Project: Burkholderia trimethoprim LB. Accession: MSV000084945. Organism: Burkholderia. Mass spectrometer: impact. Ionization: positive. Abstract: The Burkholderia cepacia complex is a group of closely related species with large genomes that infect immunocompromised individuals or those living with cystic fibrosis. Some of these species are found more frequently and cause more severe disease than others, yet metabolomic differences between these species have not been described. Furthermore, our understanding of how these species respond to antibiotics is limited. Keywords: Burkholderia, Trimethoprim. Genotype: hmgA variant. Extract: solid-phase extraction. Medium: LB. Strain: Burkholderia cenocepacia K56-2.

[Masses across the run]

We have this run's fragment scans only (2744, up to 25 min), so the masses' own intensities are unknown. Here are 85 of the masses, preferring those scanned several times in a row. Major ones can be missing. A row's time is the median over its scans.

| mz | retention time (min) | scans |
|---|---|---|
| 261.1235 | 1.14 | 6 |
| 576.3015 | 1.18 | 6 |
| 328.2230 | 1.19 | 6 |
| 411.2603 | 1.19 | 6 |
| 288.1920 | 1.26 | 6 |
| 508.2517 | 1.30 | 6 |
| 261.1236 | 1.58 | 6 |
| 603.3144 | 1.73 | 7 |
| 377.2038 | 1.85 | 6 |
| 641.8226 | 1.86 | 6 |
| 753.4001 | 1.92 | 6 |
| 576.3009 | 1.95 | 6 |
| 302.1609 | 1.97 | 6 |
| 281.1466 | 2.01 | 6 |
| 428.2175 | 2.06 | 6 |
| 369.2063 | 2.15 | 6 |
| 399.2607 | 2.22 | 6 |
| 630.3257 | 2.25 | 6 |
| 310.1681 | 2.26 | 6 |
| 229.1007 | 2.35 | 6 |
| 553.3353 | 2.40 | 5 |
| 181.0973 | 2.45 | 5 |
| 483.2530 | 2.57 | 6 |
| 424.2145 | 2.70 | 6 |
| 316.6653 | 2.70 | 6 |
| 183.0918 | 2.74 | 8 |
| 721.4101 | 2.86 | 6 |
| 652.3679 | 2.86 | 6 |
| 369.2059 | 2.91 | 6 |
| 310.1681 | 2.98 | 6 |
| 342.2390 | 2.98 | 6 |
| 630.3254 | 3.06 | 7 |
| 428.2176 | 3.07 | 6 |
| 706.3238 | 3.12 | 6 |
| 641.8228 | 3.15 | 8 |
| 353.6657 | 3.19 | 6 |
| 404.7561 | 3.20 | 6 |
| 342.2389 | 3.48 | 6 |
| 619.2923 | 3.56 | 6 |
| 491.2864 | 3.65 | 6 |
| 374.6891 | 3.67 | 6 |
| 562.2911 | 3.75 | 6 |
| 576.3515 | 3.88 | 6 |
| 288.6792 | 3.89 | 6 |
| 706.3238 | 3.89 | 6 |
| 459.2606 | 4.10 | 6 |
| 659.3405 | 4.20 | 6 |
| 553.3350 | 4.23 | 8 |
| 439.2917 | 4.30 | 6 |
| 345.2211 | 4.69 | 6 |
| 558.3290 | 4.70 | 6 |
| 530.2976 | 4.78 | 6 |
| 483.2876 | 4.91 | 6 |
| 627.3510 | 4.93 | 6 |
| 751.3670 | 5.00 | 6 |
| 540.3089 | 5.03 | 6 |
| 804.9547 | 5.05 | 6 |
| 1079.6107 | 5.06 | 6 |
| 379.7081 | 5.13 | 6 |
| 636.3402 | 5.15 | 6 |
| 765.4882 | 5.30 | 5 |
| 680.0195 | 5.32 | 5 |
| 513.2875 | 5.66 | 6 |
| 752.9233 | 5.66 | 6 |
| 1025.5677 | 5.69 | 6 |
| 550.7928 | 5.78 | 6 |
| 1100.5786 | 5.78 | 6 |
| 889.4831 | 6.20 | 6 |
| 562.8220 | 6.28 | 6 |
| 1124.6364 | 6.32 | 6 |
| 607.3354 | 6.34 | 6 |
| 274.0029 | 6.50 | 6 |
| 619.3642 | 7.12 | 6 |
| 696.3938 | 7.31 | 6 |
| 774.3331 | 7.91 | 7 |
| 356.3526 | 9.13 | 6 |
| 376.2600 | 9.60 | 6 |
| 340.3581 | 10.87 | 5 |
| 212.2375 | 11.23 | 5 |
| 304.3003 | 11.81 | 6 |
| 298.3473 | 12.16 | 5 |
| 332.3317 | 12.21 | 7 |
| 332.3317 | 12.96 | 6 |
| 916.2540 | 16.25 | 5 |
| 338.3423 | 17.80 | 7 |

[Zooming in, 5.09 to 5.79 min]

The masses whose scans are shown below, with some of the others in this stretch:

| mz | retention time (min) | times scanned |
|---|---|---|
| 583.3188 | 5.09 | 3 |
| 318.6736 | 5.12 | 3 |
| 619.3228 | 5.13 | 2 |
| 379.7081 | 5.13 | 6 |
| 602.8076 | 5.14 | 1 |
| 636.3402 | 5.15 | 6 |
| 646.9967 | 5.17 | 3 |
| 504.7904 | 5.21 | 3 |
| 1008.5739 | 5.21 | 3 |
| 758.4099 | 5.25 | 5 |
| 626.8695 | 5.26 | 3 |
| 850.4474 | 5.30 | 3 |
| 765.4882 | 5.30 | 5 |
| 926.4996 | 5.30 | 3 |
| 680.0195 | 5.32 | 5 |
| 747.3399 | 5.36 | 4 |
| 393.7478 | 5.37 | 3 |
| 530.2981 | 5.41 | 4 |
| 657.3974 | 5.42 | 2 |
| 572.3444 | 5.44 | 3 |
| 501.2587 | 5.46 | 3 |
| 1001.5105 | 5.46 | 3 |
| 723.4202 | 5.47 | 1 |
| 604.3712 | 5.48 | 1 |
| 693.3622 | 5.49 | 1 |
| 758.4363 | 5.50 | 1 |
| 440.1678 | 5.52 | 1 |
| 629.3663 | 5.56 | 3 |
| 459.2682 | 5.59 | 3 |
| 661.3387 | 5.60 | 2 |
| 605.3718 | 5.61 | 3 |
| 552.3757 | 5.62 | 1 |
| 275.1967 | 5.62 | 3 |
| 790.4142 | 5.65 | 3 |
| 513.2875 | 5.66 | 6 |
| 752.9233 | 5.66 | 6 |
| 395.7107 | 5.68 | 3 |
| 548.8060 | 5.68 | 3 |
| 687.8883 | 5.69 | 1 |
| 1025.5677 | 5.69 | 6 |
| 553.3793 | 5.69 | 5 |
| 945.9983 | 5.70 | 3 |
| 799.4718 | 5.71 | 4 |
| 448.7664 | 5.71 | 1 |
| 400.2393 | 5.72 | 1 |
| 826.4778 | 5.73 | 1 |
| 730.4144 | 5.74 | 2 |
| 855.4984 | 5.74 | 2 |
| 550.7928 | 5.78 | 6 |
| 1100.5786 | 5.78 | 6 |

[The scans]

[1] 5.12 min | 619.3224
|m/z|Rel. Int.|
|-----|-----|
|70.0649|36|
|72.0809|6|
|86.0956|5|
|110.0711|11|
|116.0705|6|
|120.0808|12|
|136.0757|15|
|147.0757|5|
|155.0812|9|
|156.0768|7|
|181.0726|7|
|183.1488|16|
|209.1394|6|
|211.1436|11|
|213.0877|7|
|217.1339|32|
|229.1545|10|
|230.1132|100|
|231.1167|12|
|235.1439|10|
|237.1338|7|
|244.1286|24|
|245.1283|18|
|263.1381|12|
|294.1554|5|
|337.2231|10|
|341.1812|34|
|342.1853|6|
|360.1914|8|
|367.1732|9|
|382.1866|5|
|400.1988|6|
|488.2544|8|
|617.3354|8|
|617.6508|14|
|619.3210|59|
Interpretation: Low-mass fragments fit 156.0768 C6H10N3O2+, 155.0812 C7H11N2O2+, 136.0757 C8H10NO+, 116.0705 C5H10NO2+, 110.0711 C5H8N3+, 72.0809 C4H10N+, 70.0649 C4H8N+. Often a marker: 136.0757 (tyrosine immonium), 70.0649 (proline immonium); isomers are possible.

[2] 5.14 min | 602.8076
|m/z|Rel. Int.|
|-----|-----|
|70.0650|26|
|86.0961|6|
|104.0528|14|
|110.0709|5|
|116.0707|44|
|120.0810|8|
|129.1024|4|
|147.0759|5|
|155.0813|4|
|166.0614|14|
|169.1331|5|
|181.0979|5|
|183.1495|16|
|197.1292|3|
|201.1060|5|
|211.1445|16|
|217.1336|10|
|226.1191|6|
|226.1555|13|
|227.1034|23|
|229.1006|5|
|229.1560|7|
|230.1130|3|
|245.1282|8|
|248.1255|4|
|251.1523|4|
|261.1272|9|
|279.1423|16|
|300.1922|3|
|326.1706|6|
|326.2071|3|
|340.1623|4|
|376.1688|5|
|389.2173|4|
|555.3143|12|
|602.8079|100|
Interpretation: Low-mass fragments fit 169.1331 C9H17N2O+, 155.0813 C7H11N2O2+, 147.0759 C5H11N2O3+, 129.1024 C6H13N2O+, 116.0707 C5H10NO2+, 110.0709 C5H8N3+, 86.0961 C5H12N+, 70.0650 C4H8N+. Often a marker: 70.0650 (proline immonium); isomers are possible.

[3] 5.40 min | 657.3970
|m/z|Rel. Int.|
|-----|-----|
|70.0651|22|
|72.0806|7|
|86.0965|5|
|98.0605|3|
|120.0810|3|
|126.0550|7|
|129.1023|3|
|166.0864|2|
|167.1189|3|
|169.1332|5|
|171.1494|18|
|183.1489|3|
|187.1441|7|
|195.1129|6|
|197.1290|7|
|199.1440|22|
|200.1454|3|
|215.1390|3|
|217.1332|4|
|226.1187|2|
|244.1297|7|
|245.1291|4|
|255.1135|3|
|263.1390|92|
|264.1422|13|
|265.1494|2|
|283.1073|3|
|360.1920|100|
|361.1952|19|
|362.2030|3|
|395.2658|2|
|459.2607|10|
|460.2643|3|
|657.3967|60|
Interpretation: [M+H]+ of C34H52N6O7; a weak lead is CC(C)C(N)C(=O)NC(C(=O)NC(C(=O)N1CCCC1C(=O)N1CCCC1C(=O)NC(Cc1ccccc1)C(=O)O)C(C)C)C(C)C or something close to it. Class: Polypeptides.
Peaks:
70.0651: C4H8N+
72.0806: C4H10N+
86.0965: C5H12N+
126.0550: C6H8NO2+
169.1332: C9H17N2O+
171.1494: C9H19N2O+
187.1441: C9H19N2O2+
195.1129: C10H15N2O2+
197.1290: C10H17N2O2+
199.1440: C10H19N2O2+
244.1297: C10H18N3O4+
245.1291: C14H17N2O2+
263.1390: C14H19N2O3+
360.1920: C19H26N3O4+
459.2607: C24H35N4O5+
657.3967: C34H53N6O7+ (precursor)

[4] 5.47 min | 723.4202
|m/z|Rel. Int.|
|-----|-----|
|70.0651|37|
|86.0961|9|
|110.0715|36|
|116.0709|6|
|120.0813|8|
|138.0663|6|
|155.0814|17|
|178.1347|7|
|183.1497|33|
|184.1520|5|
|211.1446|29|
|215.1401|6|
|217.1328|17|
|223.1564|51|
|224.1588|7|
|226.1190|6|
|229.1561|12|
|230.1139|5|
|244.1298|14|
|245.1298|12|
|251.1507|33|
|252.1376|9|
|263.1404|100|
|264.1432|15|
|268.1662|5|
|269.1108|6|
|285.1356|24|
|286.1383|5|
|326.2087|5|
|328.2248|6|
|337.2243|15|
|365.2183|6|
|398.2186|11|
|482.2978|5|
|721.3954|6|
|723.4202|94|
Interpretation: Ion C37H55N8O7+, likely [M+H]+ of C37H54N8O7; structure open.
Peaks:
70.0651: C4H8N+
86.0961: C5H12N+
110.0715: C5H8N3+
116.0709: C5H10NO2+
138.0663: C6H8N3O+
155.0814: C7H11N2O2+
211.1446: C11H19N2O2+
217.1328: C13H17N2O+
223.1564: C13H21NO2+•
226.1190: C10H16N3O3+
251.1507: C12H19N4O2+
252.1376: C17H18NO+
268.1662: C13H22N3O3+
269.1108: C8H13N8O3+
285.1356: C17H19NO3+•
326.2087: C17H24N7+
328.2248: C17H26N7+
337.2243: C19H31NO4+•
398.2186: C21H28N5O3+
482.2978: C23H40N5O6+
723.4202: C37H55N8O7+ (precursor)

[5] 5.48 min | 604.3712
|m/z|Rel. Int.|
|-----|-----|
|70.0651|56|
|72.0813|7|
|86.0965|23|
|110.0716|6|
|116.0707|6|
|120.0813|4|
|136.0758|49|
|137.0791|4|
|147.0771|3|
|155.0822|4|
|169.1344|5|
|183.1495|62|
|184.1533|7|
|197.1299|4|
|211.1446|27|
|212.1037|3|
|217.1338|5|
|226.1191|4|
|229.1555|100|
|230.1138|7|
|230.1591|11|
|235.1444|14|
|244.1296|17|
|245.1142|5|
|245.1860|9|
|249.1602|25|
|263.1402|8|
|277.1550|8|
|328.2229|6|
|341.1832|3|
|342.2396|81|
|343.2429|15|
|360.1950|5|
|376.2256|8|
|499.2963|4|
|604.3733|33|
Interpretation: Tentative composition C31H50N5O7+. This ion alone may not settle the call.
Peaks:
70.0651: C4H8N+
72.0813: C4H10N+
86.0965: C5H12N+
110.0716: C5H8N3+
116.0707: C5H10NO2+
136.0758: C8H10NO+
155.0822: C7H11N2O2+
169.1344: C9H17N2O+
211.1446: C11H19N2O2+
217.1338: C13H17N2O+
226.1191: C10H16N3O3+
229.1555: C11H21N2O3+
230.1138: C9H16N3O4+
235.1444: C13H19N2O2+
244.1296: C10H18N3O4+
245.1860: C12H25N2O3+
249.1602: C14H21N2O2+
277.1550: C15H21N2O3+
328.2229: C16H30N3O4+
604.3733: C31H50N5O7+ (precursor)

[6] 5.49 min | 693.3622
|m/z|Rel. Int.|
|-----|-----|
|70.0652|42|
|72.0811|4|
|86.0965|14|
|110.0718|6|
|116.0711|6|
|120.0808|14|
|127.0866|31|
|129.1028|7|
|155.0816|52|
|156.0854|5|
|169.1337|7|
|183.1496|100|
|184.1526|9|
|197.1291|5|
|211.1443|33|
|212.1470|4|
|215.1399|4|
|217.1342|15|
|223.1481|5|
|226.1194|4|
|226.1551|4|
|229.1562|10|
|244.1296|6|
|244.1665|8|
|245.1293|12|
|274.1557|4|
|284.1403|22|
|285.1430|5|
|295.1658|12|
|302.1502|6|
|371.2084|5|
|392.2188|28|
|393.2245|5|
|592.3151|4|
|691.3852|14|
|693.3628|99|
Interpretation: Ion C36H49N6O8+, likely [M+H]+ of C36H48N6O8; structure open. Class: Polypeptides.
Peaks:
70.0652: C4H8N+
72.0811: C4H10N+
86.0965: C5H12N+
110.0718: C5H8N3+
116.0711: C5H10NO2+
127.0866: C6H11N2O+
129.1028: C6H13N2O+
155.0816: C7H11N2O2+
169.1337: C9H17N2O+
197.1291: C10H17N2O2+
211.1443: C11H19N2O2+
217.1342: C13H17N2O+
223.1481: C17H19+
244.1296: C10H18N3O4+
284.1403: C18H20O3+•
302.1502: C16H20N3O3+
371.2084: C20H27N4O3+
693.3628: C36H49N6O8+ (precursor)

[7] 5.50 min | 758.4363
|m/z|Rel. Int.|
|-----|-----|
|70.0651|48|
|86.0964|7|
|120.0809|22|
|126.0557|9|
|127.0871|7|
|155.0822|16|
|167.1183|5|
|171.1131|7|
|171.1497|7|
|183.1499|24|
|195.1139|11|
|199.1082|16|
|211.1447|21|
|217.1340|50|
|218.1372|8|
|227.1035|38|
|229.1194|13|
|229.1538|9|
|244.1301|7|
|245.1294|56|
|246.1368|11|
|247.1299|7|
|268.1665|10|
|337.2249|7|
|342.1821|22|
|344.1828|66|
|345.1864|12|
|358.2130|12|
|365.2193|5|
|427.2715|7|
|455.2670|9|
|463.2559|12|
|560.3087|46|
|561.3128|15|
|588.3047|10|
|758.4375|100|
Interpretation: Low-mass fragments fit 171.1131 C8H15N2O2+, 167.1183 C9H15N2O+, 86.0964 C5H12N+, 70.0651 C4H8N+. Often a marker: 70.0651 (proline immonium); isomers are possible.

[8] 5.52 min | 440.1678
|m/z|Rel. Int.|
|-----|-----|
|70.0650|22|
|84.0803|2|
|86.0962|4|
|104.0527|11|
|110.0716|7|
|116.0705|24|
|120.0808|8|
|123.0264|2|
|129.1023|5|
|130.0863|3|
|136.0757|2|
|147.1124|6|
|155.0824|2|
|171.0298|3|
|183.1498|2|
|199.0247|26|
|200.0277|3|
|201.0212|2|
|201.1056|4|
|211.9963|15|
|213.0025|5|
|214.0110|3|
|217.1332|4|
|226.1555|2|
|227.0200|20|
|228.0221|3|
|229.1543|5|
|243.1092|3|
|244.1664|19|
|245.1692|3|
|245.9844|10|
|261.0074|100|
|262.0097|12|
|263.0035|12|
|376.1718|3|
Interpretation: Low-mass fragments fit 147.1124 C6H15N2O2+, 116.0705 C5H10NO2+, 110.0716 C5H8N3+, 70.0650 C4H8N+. Often a marker: 70.0650 (proline immonium); isomers are possible.

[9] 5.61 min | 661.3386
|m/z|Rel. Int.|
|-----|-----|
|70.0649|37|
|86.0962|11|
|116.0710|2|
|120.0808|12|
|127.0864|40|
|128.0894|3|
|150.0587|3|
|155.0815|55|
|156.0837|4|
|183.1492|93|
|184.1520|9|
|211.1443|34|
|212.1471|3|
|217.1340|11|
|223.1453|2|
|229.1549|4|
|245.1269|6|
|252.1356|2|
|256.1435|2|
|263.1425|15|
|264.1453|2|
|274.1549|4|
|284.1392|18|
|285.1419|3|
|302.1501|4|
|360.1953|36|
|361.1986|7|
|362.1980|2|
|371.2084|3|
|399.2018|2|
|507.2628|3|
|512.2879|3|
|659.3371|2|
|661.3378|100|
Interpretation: Ion C32H49N6O7S+, likely [M+H]+ of C32H48N6O7S; structure open. Class: Polypeptides.
Peaks:
70.0649: C4H8N+
86.0962: C5H12N+
127.0864: C6H11N2O+
155.0815: C7H11N2O2+
211.1443: C11H19N2O2+
217.1340: C13H17N2O+
229.1549: C11H21N2O3+
274.1549: C15H20N3O2+
302.1501: C16H20N3O3+
661.3378: C32H49N6O7S+ (precursor)
Possible structures for C32H48N6O7S [M+H]+ (probability):
CSCCC(NC(=O)C(CC(C)C)NC(=O)C1CCCN1C(=O)C(Cc1ccccc1)NC(=O)C1CCCN1C(=O)CN)C(=O)O (in silico), p=16%
CCC(C)C(NC(=O)C1CCCN1C(=O)C(Cc1ccccc1)NC(=O)C1CCCN1C(=O)CN)C(=O)NC(CCSC)C(=O)O (in silico), p=5%
something else, p=79%

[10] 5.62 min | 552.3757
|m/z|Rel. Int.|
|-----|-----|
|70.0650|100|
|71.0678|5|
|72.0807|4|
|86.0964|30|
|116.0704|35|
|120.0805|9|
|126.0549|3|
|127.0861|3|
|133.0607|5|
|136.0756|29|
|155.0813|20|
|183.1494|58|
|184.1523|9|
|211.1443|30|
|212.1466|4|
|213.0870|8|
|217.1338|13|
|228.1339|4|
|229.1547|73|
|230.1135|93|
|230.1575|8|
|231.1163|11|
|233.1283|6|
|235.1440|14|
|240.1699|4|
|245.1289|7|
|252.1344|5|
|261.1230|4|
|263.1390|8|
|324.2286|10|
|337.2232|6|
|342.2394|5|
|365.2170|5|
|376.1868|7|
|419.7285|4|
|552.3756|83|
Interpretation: Ion C28H50N5O6+, likely [M+H]+ of C28H49N5O6; structure open. Class: Carboxylic acids and derivatives.
Peaks:
70.0650: C4H8N+
86.0964: C5H12N+
116.0704: C5H10NO2+
133.0607: C4H9N2O3+
136.0756: C8H10NO+
155.0813: C7H11N2O2+
211.1443: C11H19N2O2+
213.0870: C9H13N2O4+
217.1338: C13H17N2O+
228.1339: C10H18N3O3+
229.1547: C11H21N2O3+
230.1135: C9H16N3O4+
233.1283: C13H17N2O2+
235.1440: C13H19N2O2+
240.1699: C12H22N3O2+
245.1289: C14H17N2O2+
252.1344: C12H18N3O3+
263.1390: C14H19N2O3+
324.2286: C17H30N3O3+
337.2232: C17H29N4O3+
342.2394: C17H32N3O4+
365.2170: C18H29N4O4+
552.3756: C28H50N5O6+ (precursor)
Possible structures for C28H49N5O6 [M+H]+ (probability):
CC(C)CC(N)C(=O)N1CCCC1C(=O)NC(CC(C)C)C(=O)N1CCCC1C(=O)NC(CC(C)C)C(=O)O, p=23%
CCC(C)C(N)C(=O)N1CCCC1C(=O)NC(C(=O)N1CCCC1C(=O)NC(C(=O)O)C(C)CC)C(C)CC (in silico), p=8%
something else, p=69%

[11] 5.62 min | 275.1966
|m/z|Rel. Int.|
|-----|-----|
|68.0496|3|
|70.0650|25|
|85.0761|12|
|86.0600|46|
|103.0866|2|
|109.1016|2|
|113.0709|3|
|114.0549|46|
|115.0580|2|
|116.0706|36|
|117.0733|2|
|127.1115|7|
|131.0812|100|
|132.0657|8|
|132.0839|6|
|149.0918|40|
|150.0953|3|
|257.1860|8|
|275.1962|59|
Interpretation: Ion formula C13H27N2O4+; adduct and structure open. Class: Carboxylic acids and derivatives.
Peaks:
70.0650: C4H8N+
85.0761: C4H9N2+
86.0600: C4H8NO+
114.0549: C5H8NO2+
116.0706: C5H10NO2+
127.1115: C8H15O+
131.0812: C5H11N2O2+
132.0657: C5H10NO3+
149.0918: C5H13N2O3+
257.1860: C13H25N2O3+
275.1962: C13H27N2O4+ (precursor)

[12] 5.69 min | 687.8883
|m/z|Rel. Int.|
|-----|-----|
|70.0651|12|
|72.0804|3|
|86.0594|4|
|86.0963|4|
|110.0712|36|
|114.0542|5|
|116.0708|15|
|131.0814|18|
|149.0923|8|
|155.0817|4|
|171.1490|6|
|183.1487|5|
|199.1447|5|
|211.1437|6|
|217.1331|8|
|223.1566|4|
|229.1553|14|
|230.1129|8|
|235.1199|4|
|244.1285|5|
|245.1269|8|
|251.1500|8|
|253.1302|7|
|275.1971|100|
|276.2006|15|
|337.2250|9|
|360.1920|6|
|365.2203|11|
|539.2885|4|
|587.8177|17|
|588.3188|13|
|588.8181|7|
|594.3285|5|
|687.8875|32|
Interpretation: Low-mass fragments fit 171.1490 C9H19N2O+, 149.0923 C5H13N2O3+, 131.0814 C5H11N2O2+, 116.0708 C5H10NO2+, 110.0712 C5H8N3+, 70.0651 C4H8N+. Often a marker: 110.0712 (histidine immonium); isomers are possible.

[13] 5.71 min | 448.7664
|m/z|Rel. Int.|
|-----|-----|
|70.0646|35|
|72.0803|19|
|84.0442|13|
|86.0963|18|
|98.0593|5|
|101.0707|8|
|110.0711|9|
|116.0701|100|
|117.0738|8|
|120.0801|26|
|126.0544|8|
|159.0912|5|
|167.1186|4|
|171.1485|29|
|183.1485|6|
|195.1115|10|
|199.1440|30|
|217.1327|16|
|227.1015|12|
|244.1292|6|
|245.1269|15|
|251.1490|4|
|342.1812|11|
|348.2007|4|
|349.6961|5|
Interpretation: Low-mass fragments fit 126.0544 C6H8NO2+, 116.0701 C5H10NO2+, 110.0711 C5H8N3+, 101.0707 C4H9N2O+, 86.0963 C5H12N+, 84.0442 C4H6NO+, 72.0803 C4H10N+, 70.0646 C4H8N+. Often a marker: 86.0963 (leucine or isoleucine immonium), 70.0646 (proline immonium); isomers are possible.

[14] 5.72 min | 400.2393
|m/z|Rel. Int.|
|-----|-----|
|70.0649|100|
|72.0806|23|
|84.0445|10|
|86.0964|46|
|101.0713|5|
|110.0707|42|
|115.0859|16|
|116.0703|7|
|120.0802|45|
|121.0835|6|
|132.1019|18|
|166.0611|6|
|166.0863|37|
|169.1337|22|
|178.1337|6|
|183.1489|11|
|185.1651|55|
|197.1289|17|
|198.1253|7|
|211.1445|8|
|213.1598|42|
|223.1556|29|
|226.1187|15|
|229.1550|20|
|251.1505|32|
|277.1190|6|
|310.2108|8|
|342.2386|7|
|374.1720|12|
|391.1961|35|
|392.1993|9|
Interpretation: Low-mass fragments fit 169.1337 C9H17N2O+, 166.0863 C9H12NO2+, 132.1019 C6H14NO2+, 116.0703 C5H10NO2+, 110.0707 C5H8N3+, 101.0713 C4H9N2O+, 86.0964 C5H12N+, 84.0445 C4H6NO+, 72.0806 C4H10N+, 70.0649 C4H8N+. Often a marker: 110.0707 (histidine immonium), 86.0964 (leucine or isoleucine immonium), 70.0649 (proline immonium); isomers are possible.

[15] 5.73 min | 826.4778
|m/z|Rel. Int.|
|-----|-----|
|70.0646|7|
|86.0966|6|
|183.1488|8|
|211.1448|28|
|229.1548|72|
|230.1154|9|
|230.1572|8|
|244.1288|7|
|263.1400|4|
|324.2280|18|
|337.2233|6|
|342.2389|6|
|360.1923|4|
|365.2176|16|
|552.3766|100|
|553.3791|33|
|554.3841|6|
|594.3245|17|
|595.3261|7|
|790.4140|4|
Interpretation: Low-mass fragments fit 86.0966 C5H12N+, 70.0646 C4H8N+.

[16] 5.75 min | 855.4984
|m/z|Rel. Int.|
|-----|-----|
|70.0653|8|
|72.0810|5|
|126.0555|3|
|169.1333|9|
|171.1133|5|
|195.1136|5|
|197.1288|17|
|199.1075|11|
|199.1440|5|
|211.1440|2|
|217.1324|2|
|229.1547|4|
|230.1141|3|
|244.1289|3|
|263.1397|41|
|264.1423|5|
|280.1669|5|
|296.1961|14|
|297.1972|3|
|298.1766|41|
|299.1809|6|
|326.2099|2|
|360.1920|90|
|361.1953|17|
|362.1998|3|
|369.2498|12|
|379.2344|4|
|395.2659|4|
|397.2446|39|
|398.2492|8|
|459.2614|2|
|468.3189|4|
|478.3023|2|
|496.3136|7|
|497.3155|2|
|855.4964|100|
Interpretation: Ion C43H67N8O10+, likely [M+H]+ of C43H66N8O10; structure open. Class: Polypeptides.
Peaks:
70.0653: C4H8N+
72.0810: C4H10N+
169.1333: C9H17N2O+
171.1133: C8H15N2O2+
195.1136: C10H15N2O2+
197.1288: C10H17N2O2+
199.1075: C9H15N2O3+
199.1440: C10H19N2O2+
229.1547: C11H21N2O3+
263.1397: C14H19N2O3+
296.1961: C15H26N3O3+
496.3136: C24H42N5O6+
855.4964: C43H67N8O10+ (precursor)
Possible structures for C43H66N8O10 [M+H]+ (probability):
CC(C)C(NC(=O)C(NC(=O)C1CCCN1C(=O)C(N)C(C)O)C(C)C)C(=O)NC(C(=O)N1CCCC1C(=O)N1CCCC1C(=O)NC(Cc1ccccc1)C(=O)O)C(C)C, p=46%
something else, p=54%

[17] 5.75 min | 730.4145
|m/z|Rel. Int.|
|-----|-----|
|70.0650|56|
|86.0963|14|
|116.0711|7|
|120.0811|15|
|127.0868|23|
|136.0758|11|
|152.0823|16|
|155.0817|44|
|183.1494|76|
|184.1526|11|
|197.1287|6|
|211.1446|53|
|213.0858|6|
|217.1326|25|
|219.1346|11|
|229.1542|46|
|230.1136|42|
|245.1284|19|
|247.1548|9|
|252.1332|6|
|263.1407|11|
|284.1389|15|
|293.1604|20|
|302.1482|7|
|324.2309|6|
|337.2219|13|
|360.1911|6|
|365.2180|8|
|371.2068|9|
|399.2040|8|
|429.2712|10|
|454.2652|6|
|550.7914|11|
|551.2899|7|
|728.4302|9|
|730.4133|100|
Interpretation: Ion C36H56N7O9+, likely [M+H]+ of C36H55N7O9; structure open. Class: Polypeptides.
Peaks:
70.0650: C4H8N+
86.0963: C5H12N+
116.0711: C5H10NO2+
127.0868: C6H11N2O+
136.0758: C8H10NO+
152.0823: C7H10N3O+
155.0817: C7H11N2O2+
197.1287: C10H17N2O2+
211.1446: C11H19N2O2+
217.1326: C13H17N2O+
229.1542: C11H21N2O3+
230.1136: C9H16N3O4+
245.1284: C14H17N2O2+
247.1548: C13H19N4O+
252.1332: C12H18N3O3+
263.1407: C17H17N3+•
284.1389: C16H18N3O2+
293.1604: C14H21N4O3+
337.2219: C16H33O7+
360.1911: C19H26N3O4+
365.2180: C18H29N4O4+
429.2712: C20H37N4O6+
454.2652: C21H36N5O6+
730.4133: C36H56N7O9+ (precursor)

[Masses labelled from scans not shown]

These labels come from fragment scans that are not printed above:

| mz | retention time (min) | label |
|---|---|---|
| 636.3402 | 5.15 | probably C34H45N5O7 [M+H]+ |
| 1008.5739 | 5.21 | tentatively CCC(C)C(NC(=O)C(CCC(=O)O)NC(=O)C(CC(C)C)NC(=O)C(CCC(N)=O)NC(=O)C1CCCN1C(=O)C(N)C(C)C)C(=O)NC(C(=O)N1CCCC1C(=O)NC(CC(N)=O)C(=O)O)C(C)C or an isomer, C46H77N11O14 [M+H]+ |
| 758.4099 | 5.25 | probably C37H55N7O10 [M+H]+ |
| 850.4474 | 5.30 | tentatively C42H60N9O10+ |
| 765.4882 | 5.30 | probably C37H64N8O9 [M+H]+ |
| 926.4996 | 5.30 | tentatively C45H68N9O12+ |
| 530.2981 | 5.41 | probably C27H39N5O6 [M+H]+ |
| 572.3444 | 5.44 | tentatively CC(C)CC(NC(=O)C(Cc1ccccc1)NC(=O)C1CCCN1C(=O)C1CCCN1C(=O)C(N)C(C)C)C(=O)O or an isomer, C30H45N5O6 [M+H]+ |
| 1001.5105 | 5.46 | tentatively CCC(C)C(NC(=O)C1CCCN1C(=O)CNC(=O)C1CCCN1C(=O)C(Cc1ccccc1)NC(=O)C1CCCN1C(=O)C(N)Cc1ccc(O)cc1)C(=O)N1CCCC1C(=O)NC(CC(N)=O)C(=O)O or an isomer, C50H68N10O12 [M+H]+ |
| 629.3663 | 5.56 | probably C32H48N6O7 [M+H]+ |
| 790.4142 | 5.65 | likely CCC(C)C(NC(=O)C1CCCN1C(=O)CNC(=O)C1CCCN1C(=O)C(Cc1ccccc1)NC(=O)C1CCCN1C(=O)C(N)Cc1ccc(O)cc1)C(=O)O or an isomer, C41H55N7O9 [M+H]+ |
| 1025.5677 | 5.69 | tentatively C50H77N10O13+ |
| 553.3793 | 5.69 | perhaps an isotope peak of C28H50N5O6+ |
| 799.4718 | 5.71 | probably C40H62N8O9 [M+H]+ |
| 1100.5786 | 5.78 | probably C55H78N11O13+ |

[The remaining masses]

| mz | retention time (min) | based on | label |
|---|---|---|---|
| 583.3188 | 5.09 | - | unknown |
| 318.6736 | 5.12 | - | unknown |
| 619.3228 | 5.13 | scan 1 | unknown |
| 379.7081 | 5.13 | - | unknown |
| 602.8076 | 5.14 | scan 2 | unknown |
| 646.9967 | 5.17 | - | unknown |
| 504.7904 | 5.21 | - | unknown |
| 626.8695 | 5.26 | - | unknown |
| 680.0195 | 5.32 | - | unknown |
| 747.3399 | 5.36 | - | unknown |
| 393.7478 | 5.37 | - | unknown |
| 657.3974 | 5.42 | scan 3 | tentatively CC(C)C(N)C(=O)NC(C(=O)NC(C(=O)N1CCCC1C(=O)N1CCCC1C(=O)NC(Cc1ccccc1)C(=O)O)C(C)C)C(C)C or an isomer, C34H52N6O7 [M+H]+ |
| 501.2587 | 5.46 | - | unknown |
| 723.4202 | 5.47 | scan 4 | probably C37H54N8O7 [M+H]+ |
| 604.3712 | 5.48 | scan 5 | tentatively C31H50N5O7+ |
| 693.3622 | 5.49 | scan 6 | probably C36H48N6O8 [M+H]+ |
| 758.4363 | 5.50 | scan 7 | unknown |
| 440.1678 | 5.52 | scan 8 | unknown |
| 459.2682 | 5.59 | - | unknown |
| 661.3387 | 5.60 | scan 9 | probably C32H48N6O7S [M+H]+ |
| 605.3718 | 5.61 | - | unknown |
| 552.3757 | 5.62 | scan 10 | probably C28H49N5O6 [M+H]+ |
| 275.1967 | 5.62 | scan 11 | C13H27N2O4+ |
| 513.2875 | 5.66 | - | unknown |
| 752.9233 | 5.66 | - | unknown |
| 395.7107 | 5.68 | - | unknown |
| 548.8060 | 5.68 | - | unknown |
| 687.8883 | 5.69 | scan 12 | unknown |
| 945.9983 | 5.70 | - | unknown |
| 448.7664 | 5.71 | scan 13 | unknown |
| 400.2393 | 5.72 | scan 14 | unknown |
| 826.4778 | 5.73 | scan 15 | unknown |
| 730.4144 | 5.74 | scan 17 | probably C36H55N7O9 [M+H]+ |
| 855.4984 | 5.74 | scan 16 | probably C43H66N8O10 [M+H]+ |
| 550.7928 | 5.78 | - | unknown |